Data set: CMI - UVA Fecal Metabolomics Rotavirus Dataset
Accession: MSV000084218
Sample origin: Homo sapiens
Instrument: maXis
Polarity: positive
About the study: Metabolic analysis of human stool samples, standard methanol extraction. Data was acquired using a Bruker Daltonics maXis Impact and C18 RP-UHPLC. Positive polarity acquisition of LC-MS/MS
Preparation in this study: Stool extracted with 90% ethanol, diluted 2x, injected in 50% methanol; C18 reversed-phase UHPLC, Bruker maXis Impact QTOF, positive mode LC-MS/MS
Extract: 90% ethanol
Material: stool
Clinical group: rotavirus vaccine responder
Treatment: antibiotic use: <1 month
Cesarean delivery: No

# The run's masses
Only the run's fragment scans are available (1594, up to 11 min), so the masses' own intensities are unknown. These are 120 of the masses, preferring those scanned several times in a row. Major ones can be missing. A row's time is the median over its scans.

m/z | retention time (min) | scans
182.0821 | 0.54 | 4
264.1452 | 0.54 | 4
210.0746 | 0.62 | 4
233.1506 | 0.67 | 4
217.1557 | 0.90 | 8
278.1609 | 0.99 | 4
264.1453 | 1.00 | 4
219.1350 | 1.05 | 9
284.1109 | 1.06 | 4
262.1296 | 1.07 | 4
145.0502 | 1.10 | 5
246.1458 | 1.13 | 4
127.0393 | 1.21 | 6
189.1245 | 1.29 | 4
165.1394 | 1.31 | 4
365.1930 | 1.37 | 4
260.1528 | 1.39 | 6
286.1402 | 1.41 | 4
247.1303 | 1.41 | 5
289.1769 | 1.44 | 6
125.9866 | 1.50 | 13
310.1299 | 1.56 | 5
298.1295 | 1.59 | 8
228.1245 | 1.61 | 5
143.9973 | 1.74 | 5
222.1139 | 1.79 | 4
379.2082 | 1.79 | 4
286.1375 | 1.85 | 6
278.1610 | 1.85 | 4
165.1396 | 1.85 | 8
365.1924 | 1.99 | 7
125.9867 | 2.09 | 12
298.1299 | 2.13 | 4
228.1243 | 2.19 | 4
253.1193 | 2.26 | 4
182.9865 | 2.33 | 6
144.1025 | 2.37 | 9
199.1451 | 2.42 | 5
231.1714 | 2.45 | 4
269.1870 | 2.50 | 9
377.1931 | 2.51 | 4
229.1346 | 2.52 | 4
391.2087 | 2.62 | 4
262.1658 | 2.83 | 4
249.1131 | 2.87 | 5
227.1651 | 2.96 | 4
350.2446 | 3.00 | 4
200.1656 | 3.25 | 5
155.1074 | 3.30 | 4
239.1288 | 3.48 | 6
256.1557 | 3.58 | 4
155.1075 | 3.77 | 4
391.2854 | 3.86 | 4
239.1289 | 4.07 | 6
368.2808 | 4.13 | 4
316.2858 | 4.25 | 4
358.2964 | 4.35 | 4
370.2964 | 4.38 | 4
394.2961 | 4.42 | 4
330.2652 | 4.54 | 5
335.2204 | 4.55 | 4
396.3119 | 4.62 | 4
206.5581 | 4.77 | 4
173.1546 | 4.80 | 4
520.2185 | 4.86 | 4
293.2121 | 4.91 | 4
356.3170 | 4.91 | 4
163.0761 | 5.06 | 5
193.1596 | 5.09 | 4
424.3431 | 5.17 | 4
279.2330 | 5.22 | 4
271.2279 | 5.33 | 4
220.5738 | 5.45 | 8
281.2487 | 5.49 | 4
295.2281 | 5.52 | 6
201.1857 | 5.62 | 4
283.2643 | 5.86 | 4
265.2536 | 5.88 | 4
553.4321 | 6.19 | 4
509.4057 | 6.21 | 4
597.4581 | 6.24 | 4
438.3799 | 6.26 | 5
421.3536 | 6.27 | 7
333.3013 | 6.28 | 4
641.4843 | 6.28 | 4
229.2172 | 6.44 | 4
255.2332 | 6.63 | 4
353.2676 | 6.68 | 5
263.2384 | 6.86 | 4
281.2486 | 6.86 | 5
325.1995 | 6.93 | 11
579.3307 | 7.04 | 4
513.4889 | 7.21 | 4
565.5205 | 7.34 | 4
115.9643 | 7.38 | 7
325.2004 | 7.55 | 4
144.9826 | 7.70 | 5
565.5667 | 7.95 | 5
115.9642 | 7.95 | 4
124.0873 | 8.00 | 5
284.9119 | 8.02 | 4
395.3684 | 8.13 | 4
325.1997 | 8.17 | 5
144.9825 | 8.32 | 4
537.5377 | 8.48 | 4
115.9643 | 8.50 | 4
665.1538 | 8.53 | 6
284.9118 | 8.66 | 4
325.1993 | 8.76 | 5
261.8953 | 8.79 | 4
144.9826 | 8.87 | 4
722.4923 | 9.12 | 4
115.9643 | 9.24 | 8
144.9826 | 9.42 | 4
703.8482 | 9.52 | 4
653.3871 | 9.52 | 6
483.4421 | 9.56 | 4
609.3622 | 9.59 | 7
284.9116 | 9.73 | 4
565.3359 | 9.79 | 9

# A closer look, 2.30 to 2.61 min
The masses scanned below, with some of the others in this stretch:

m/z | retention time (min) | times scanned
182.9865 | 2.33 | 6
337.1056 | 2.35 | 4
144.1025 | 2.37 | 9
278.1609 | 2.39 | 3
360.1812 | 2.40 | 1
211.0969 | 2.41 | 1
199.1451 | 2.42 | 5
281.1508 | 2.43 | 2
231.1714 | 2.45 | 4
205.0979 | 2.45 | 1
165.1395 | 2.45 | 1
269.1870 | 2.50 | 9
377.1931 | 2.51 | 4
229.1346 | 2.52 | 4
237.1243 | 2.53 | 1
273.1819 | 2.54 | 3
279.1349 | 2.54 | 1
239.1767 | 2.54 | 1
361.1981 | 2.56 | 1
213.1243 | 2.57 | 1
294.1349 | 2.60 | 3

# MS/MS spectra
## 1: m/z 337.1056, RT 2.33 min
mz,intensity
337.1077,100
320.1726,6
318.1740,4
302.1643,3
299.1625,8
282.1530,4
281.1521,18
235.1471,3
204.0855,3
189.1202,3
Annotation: Not annotated.

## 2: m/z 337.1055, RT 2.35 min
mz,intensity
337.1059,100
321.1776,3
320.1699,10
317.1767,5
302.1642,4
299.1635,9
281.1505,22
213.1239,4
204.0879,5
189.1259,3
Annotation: Composition C18H18NaO5+; not identified further. Another ion of the same compound would help confirm this.

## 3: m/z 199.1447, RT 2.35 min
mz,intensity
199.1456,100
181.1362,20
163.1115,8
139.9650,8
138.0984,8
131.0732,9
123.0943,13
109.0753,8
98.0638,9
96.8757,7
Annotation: Tentative composition C10H19N2O2+.

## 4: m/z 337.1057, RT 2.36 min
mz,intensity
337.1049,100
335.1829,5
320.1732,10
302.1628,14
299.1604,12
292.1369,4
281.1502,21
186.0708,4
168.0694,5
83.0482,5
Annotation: Composition C18H18NaO5+; not identified further. Another ion of the same compound would help confirm this.

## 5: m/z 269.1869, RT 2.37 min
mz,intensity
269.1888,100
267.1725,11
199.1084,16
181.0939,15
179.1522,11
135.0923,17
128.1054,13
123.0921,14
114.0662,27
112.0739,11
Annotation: Small ions: 135.0923 C8H11N2+, 123.0921 C7H11N2+.

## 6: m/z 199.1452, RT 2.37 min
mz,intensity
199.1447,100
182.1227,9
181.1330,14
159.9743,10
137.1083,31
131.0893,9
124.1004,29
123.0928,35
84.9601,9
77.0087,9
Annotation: Ion C10H19N2O2+, likely [M+H]+ of C10H18N2O2; structure open.

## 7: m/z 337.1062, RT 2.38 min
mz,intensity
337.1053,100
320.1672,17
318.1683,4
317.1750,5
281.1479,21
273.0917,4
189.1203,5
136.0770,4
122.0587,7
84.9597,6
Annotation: Unassigned.

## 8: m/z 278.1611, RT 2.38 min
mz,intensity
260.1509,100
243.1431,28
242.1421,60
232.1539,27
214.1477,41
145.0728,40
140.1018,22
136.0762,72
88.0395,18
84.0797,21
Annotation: Composition C12H24NO6+; not identified further. A better scan would help confirm this.

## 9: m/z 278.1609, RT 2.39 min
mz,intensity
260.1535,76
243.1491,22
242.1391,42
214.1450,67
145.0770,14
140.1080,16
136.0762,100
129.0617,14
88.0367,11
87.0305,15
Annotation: Tentative composition C12H24NO6+. Confidence 0.83.
Peaks: m/z 136.0762 C8H10NO+ | m/z 140.1080 C8H14NO+ | m/z 214.1450 C11H20NO3+ | m/z 242.1391 C12H20NO4+
Structure candidates for C12H23NO6 [M+H]+, most likely first: 0.15 O=C(O)CCCCCN1CC(O)C(O)C(O)C1CO | 0.04 OCC(O)CC(O)C1CCC2C(O)C(O)C(CO)N12 | 0.81 something else

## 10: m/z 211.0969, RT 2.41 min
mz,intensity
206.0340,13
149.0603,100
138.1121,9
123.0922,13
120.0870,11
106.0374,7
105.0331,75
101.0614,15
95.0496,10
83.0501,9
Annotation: Ion C11H15O4+, likely [M+H]+ of C11H14O4; structure open. Confidence 0.71.
Peaks: m/z 83.0501 C5H7O+ | m/z 95.0496 C6H7O+ | m/z 105.0331 C7H5O+ | m/z 149.0603 C9H9O2+
Structure candidates for C11H14O4 [M+H]+, most likely first: 0.17 2-(2-Hydroxyethoxy)ethyl benzoate, O=C(OCCOCCO)c1ccccc1 | 0.83 something else

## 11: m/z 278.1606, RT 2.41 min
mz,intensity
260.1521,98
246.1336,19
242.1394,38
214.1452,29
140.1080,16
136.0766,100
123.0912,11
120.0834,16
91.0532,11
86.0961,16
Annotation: Tentative composition C12H24NO6+. Confidence 0.57.
Peaks: m/z 86.0961 C5H12N+ | m/z 136.0766 C8H10NO+ | m/z 140.1080 C8H14NO+ | m/z 214.1452 C11H20NO3+ | m/z 242.1394 C12H20NO4+ | m/z 246.1336 C11H20NO5+
Structure candidates for C12H23NO6 [M+H]+, most likely first: 0.15 O=C(O)CCCCCN1CC(O)C(O)C(O)C1CO | 0.04 O=COCCCCCN1CC(O)C(O)C(O)C1CO | 0.03 CC(C)(CNC(=O)C(O)C(C)(C)CO)C(O)C(=O)O | 0.78 something else

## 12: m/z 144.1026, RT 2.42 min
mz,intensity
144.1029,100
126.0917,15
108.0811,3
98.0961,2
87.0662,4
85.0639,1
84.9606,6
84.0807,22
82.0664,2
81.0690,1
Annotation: Composition C7H14NO2+; not identified further. A better scan would help confirm this. Confidence 0.98.
Peaks: m/z 84.0807 C5H10N+ | m/z 98.0961 C6H12N+ | m/z 108.0811 C7H10N+ | m/z 126.0917 C7H12NO+ | m/z 144.1029 precursor

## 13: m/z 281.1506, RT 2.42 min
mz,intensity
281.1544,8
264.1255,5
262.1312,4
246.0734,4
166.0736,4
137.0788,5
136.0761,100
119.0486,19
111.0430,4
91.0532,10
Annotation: Ion C14H21N2O4+, likely [M+H]+ of C14H20N2O4; structure open. Confidence 0.98.
Peaks: m/z 119.0486 C8H7O+ | m/z 136.0761 C8H10NO+
Structure candidates for C14H20N2O4 [M+H]+, most likely first: 0.22 Tyrosyl-Valine, CC(C)C(NC(=O)C(N)Cc1ccc(O)cc1)C(=O)O | 0.08 CCCC(NC(=O)C(N)Cc1ccc(O)cc1)C(=O)O (in silico) | 0.70 something else

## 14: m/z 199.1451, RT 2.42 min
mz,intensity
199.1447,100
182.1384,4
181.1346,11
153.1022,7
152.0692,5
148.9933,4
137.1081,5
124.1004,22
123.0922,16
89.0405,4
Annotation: Ion C10H19N2O2+, likely [M+H]+ of C10H18N2O2; structure open. Confidence 0.84.
Peaks: m/z 123.0922 C7H11N2+ | m/z 137.1081 C8H13N2+ | m/z 153.1022 C8H13N2O+ | m/z 181.1346 C10H17N2O+ | m/z 199.1447 precursor

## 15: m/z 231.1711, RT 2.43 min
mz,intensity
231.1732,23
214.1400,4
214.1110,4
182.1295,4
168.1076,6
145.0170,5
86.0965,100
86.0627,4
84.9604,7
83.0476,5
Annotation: Ion C11H23N2O3+, likely [M+H]+ of C11H22N2O3; structure open. Confidence 0.82. Likely class: Carboxylic acids and derivatives.
Peaks: m/z 86.0965 C5H12N+ | m/z 231.1732 precursor

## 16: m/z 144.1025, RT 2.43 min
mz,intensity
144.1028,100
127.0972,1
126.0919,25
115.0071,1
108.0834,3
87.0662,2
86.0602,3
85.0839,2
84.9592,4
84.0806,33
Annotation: Composition C7H14NO2+; not identified further. A better scan would help confirm this. Confidence 0.93.
Peaks: m/z 84.0806 C5H10N+ | m/z 86.0602 C4H8NO+ | m/z 126.0919 C7H12NO+ | m/z 144.1028 precursor

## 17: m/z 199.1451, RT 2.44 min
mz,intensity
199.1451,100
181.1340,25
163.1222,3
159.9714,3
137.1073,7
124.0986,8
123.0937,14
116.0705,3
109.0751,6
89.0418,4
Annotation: Ion C10H19N2O2+, likely [M+H]+ of C10H18N2O2; structure open.

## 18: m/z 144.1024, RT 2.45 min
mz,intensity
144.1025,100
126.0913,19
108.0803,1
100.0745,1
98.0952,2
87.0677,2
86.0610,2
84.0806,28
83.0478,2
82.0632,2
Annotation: Composition C7H14NO2+; not identified further. Confidence 0.99.
Peaks: m/z 84.0806 C5H10N+ | m/z 86.0610 C4H8NO+ | m/z 108.0803 C7H10N+ | m/z 126.0913 C7H12NO+ | m/z 144.1025 precursor

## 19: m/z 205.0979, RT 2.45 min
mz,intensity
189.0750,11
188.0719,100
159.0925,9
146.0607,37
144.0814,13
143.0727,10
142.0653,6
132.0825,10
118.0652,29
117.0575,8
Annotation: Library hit: Tryptophan; C11H12N2O2; [M+H]+; c12ccccc1c(CC(N)C(=O)O)c[nH]2.
Peaks: m/z 118.0652 C8H8N+ (*c1c[nH]c2ccccc12) | m/z 142.0653 C10H8N+ | m/z 144.0814 C10H10N+ | m/z 146.0607 C9H8NO+ | m/z 159.0925 C10H11N2+ tryptophan immonium | m/z 188.0719 C11H10NO2+

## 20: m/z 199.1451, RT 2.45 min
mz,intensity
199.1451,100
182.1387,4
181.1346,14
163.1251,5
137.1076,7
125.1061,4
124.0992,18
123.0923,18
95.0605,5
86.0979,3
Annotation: Ion C10H19N2O2+, likely [M+H]+ of C10H18N2O2; structure open. Confidence 0.80.
Peaks: m/z 95.0605 C5H7N2+ | m/z 123.0923 C7H11N2+ | m/z 137.1076 C8H13N2+ | m/z 181.1346 C10H17N2O+ | m/z 199.1451 precursor

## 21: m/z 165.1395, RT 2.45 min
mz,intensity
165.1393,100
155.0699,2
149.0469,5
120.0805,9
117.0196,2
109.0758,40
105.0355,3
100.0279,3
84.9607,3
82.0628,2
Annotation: Ion C10H17N2+, likely [M+H]+ of C10H16N2; structure open. Confidence 0.81.
Peaks: m/z 109.0758 C6H9N2+ | m/z 120.0805 C8H10N+ | m/z 165.1393 precursor

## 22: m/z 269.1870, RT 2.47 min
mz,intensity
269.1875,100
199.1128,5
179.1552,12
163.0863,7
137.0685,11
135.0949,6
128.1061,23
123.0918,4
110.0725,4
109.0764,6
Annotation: Small ions: 123.0918 C7H11N2+, 109.0764 C6H9N2+.

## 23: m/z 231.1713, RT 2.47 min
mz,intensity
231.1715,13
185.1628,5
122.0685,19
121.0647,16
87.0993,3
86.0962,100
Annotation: Ion C11H23N2O3+, likely [M+H]+ of C11H22N2O3; structure open. Confidence 0.82.
Peaks: m/z 86.0962 C5H12N+ | m/z 121.0647 C8H9O+

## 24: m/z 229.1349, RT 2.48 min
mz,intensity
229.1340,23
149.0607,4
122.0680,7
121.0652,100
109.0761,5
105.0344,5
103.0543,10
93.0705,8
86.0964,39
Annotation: Ion C14H17N2O+, likely [M+H]+ of C14H16N2O; structure open. Confidence 0.74.
Peaks: m/z 86.0964 C5H12N+ | m/z 93.0705 C7H9+ | m/z 103.0543 C8H7+ | m/z 105.0344 C7H5O+ | m/z 109.0761 C6H9N2+ | m/z 121.0652 C8H9O+ | m/z 229.1340 precursor

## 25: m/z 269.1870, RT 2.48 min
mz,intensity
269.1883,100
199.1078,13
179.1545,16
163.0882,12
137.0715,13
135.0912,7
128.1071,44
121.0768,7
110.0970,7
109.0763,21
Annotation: Formula candidates: C14H25N2O3+, score 0.60. If right, neutral C14H24N2O3, [M+H]+. Under C14H25N2O3+: assigned ions: 199.1078 C9H15N2O3+, 179.1545 C11H19N2+, 137.0715 C7H9N2O+, 135.0912 C8H11N2+, 128.1071 C7H14NO+, 121.0768 C7H9N2+, 110.0970 C7H12N+, 109.0763 C6H9N2+.

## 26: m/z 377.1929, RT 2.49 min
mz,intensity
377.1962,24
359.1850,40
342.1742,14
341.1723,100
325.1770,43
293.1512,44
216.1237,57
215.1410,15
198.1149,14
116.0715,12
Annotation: Ion C16H29N2O8+, likely [M+H]+ of C16H28N2O8; structure open. Confidence 0.80.
Peaks: m/z 116.0715 C5H10NO2+ | m/z 198.1149 C13H14N2+• | m/z 216.1237 C10H18NO4+ | m/z 293.1512 C15H21N2O4+ | m/z 341.1723 C16H25N2O6+ | m/z 377.1962 precursor

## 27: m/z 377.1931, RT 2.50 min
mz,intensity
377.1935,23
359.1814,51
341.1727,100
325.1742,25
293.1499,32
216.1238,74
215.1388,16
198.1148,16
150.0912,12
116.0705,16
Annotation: Ion C16H29N2O8+, likely [M+H]+ of C16H28N2O8; structure open. Confidence 0.87.
Peaks: m/z 116.0705 C5H10NO2+ | m/z 150.0912 C9H12NO+ | m/z 198.1148 C13H14N2+• | m/z 215.1388 C10H19N2O3+ | m/z 216.1238 C10H18NO4+ | m/z 293.1499 C15H21N2O4+ | m/z 341.1727 C16H25N2O6+ | m/z 359.1814 C16H27N2O7+ | m/z 377.1935 precursor
Structure candidates for C16H28N2O8 [M+H]+, most likely first: 0.09 CC(C)C(NCC(=O)C(O)C(O)C(O)CO)C(=O)N1CCCC1C(=O)O (in silico) | 0.05 CC(C)C(NCC1(O)OC(CO)C(O)C1O)C(=O)N1CCCC1C(=O)O (in silico) | 0.86 something else

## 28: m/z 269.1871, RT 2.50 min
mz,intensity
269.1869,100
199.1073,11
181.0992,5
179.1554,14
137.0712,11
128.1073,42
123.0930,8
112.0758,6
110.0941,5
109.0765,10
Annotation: Small ions: 137.0712 C7H9N2O+, 128.1073 C7H14NO+, 109.0765 C6H9N2+. Formula candidates: C14H25N2O3+, score 0.44.

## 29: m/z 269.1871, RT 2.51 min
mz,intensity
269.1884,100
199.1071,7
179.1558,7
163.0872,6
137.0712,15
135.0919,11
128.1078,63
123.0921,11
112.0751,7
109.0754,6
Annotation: Small ions: 137.0712 C7H9N2O+, 135.0919 C8H11N2+, 128.1078 C7H14NO+, 123.0921 C7H11N2+. Formula candidates: C14H25N2O3+, score 0.45.

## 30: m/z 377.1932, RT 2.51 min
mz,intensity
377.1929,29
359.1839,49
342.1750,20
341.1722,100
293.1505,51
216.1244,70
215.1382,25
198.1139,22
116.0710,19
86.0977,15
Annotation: Ion C16H29N2O8+, likely [M+H]+ of C16H28N2O8; structure open. Confidence 0.87.
Peaks: m/z 116.0710 C5H10NO2+ | m/z 198.1139 C10H16NO3+ | m/z 216.1244 C10H18NO4+ | m/z 293.1505 C15H21N2O4+ | m/z 341.1722 C16H25N2O6+ | m/z 359.1839 C16H27N2O7+ | m/z 377.1929 precursor
Structure candidates for C16H28N2O8 [M+H]+, most likely first: 0.09 CC(C)C(NCC(=O)C(O)C(O)C(O)CO)C(=O)N1CCCC1C(=O)O (in silico) | 0.05 CC(C)C(NCC1(O)OC(CO)C(O)C1O)C(=O)N1CCCC1C(=O)O (in silico) | 0.86 something else

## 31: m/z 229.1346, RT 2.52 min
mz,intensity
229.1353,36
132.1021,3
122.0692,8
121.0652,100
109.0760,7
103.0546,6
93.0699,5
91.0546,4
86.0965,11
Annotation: Ion C14H17N2O+, likely [M+H]+ of C14H16N2O; structure open. Confidence 0.75.
Peaks: m/z 86.0965 C5H12N+ | m/z 91.0546 C7H7+ | m/z 93.0699 C7H9+ | m/z 103.0546 C8H7+ | m/z 109.0760 C6H9N2+ | m/z 121.0652 C8H9O+ | m/z 229.1353 precursor

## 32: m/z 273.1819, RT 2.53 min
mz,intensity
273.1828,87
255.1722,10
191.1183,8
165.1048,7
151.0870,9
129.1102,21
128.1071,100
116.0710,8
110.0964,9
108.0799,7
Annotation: Tentative composition C13H25N2O4+. A better scan would help confirm this. Confidence 0.69.
Peaks: m/z 110.0964 C7H12N+ | m/z 116.0710 C5H10NO2+ | m/z 128.1071 C7H14NO+ | m/z 191.1183 C11H15N2O+ | m/z 273.1828 precursor

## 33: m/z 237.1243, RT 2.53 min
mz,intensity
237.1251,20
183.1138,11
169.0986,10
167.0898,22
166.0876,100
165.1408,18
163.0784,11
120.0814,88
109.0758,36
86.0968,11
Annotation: Ion C12H17N2O3+, likely [M+H]+ of C12H16N2O3; structure open. Confidence 0.94.
Peaks: m/z 86.0968 C5H12N+ | m/z 109.0758 C6H9N2+ | m/z 120.0814 C8H10N+ | m/z 166.0876 C9H12NO2+ | m/z 183.1138 C9H15N2O2+ | m/z 237.1251 precursor
Structure candidates for C12H16N2O3 [M+H]+, most likely first: 0.32 Ala-phe, CC(N)C(=O)NC(Cc1ccccc1)C(=O)O | 0.26 beta-Ala-Phe, NCCC(=O)NC(Cc1ccccc1)C(=O)O | 0.42 something else

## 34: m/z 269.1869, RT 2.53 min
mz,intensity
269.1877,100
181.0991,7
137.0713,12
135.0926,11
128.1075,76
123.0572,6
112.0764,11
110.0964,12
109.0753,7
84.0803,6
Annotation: Tentative composition C14H25N2O3+. Another ion of the same compound would help confirm this. Confidence 0.73.
Peaks: m/z 84.0803 C5H10N+ | m/z 109.0753 C6H9N2+ | m/z 110.0964 C7H12N+ | m/z 112.0764 C6H10NO+ | m/z 128.1075 C7H14NO+ | m/z 135.0926 C8H11N2+ | m/z 137.0713 C7H9N2O+ | m/z 269.1877 precursor

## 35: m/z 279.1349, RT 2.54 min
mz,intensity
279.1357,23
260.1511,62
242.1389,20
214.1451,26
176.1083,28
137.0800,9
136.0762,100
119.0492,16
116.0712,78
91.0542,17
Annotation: Tentatively tyrosyl-proline, NC(Cc1ccc(O)cc1)C(=O)N1CCCC1C(=O)O or a related isomer (C14H18N2O4, [M+H]+). Confidence 0.57. Likely class: Carboxylic acids and derivatives.
Peaks: m/z 91.0542 C7H7+ | m/z 116.0712 C5H10NO2+ | m/z 119.0492 C8H7O+ | m/z 136.0762 C8H10NO+ | m/z 176.1083 C11H14NO+ | m/z 279.1357 precursor

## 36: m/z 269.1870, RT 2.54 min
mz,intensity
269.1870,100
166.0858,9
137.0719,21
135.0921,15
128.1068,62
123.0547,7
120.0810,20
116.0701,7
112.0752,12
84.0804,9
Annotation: Tentative composition C14H25N2O3+. A better scan would help confirm this. Confidence 0.71.
Peaks: m/z 84.0804 C5H10N+ | m/z 112.0752 C6H10NO+ | m/z 116.0701 C5H10NO2+ | m/z 120.0810 C8H10N+ | m/z 123.0547 C6H7N2O+ | m/z 128.1068 C7H14NO+ | m/z 135.0921 C8H11N2+ | m/z 137.0719 C7H9N2O+ | m/z 166.0858 C9H12NO2+ | m/z 269.1870 precursor

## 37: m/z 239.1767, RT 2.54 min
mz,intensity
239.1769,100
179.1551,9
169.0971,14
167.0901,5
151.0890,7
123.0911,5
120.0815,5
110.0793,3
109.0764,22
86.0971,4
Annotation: Tentative composition C13H23N2O2+. Confidence 0.60.
Peaks: m/z 86.0971 C5H12N+ | m/z 109.0764 C6H9N2+ | m/z 120.0815 C8H10N+ | m/z 123.0911 C7H11N2+ | m/z 169.0971 C8H13N2O2+ | m/z 179.1551 C11H19N2+ | m/z 239.1769 precursor

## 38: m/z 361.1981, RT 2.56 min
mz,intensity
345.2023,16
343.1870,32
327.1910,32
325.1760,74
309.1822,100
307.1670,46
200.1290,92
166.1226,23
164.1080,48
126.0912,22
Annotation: Tentative composition C16H29N2O7+. Confidence 0.77.
Peaks: m/z 126.0912 C7H12NO+ | m/z 164.1080 C10H14NO+ | m/z 166.1226 C10H16NO+ | m/z 200.1290 C10H18NO3+ | m/z 307.1670 C16H23N2O4+ | m/z 325.1760 C16H25N2O5+ | m/z 343.1870 C16H27N2O6+

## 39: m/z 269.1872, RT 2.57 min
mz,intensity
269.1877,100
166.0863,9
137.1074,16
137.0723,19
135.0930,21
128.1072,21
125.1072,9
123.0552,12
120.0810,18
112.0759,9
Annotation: Tentative composition C14H25N2O3+. A better scan would help confirm this. Confidence 0.69.
Peaks: m/z 112.0759 C6H10NO+ | m/z 120.0810 C8H10N+ | m/z 123.0552 C6H7N2O+ | m/z 125.1072 C7H13N2+ | m/z 128.1072 C7H14NO+ | m/z 137.0723 C7H9N2O+ | m/z 137.1074 C8H13N2+ | m/z 166.0863 C9H12NO2+ | m/z 269.1877 precursor

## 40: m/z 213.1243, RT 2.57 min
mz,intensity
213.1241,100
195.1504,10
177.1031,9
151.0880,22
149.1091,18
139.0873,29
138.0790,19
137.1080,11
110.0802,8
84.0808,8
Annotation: Ion C10H17N2O3+, likely [M+H]+ of C10H16N2O3; structure open. Confidence 0.78.
Peaks: m/z 84.0808 C5H10N+ | m/z 137.1080 C8H13N2+ | m/z 138.0790 C7H10N2O+• | m/z 139.0873 C7H11N2O+ | m/z 177.1031 C10H13N2O+ | m/z 213.1241 precursor
Structure candidates for C10H16N2O3 [M+H]+, most likely first: 0.11 CNc1cc(OCC(O)CO)ccc1N (in silico) | 0.06 CCCc1nc(C(=O)O)c(C(C)(C)O)[nH]1 | 0.83 something else

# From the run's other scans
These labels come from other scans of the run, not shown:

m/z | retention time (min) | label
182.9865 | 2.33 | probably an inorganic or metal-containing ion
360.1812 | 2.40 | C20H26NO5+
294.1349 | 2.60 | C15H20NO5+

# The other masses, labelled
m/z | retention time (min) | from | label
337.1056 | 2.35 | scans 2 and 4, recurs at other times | probably C18H18NaO5+ (perhaps background, or a peak's tail)
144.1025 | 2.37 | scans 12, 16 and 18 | probably C7H14NO2+
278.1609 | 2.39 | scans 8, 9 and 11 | probably C12H24NO6+
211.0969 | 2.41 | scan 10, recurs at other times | probably C11H14O4 [M+H]+ (perhaps background, or a peak's tail)
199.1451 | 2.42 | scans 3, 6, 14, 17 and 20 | probably C10H18N2O2 [M+H]+
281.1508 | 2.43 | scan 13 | probably C14H20N2O4 [M+H]+
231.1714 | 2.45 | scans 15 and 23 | probably C11H22N2O3 [M+H]+
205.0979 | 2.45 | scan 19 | putatively Tryptophan, C11H12N2O2 [M+H]+
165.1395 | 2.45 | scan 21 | probably C10H16N2 [M+H]+
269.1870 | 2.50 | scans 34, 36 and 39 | tentatively C14H25N2O3+
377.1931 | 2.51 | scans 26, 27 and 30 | probably C16H28N2O8 [M+H]+
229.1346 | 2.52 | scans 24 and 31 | probably C14H16N2O [M+H]+
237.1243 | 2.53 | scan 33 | probably C12H16N2O3 [M+H]+
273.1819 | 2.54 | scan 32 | tentatively C13H25N2O4+
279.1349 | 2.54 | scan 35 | tentatively tyrosyl-proline or an isomer, C14H18N2O4 [M+H]+
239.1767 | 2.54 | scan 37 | tentatively C13H23N2O2+
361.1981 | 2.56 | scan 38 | tentatively C16H29N2O7+
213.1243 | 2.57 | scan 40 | probably C10H16N2O3 [M+H]+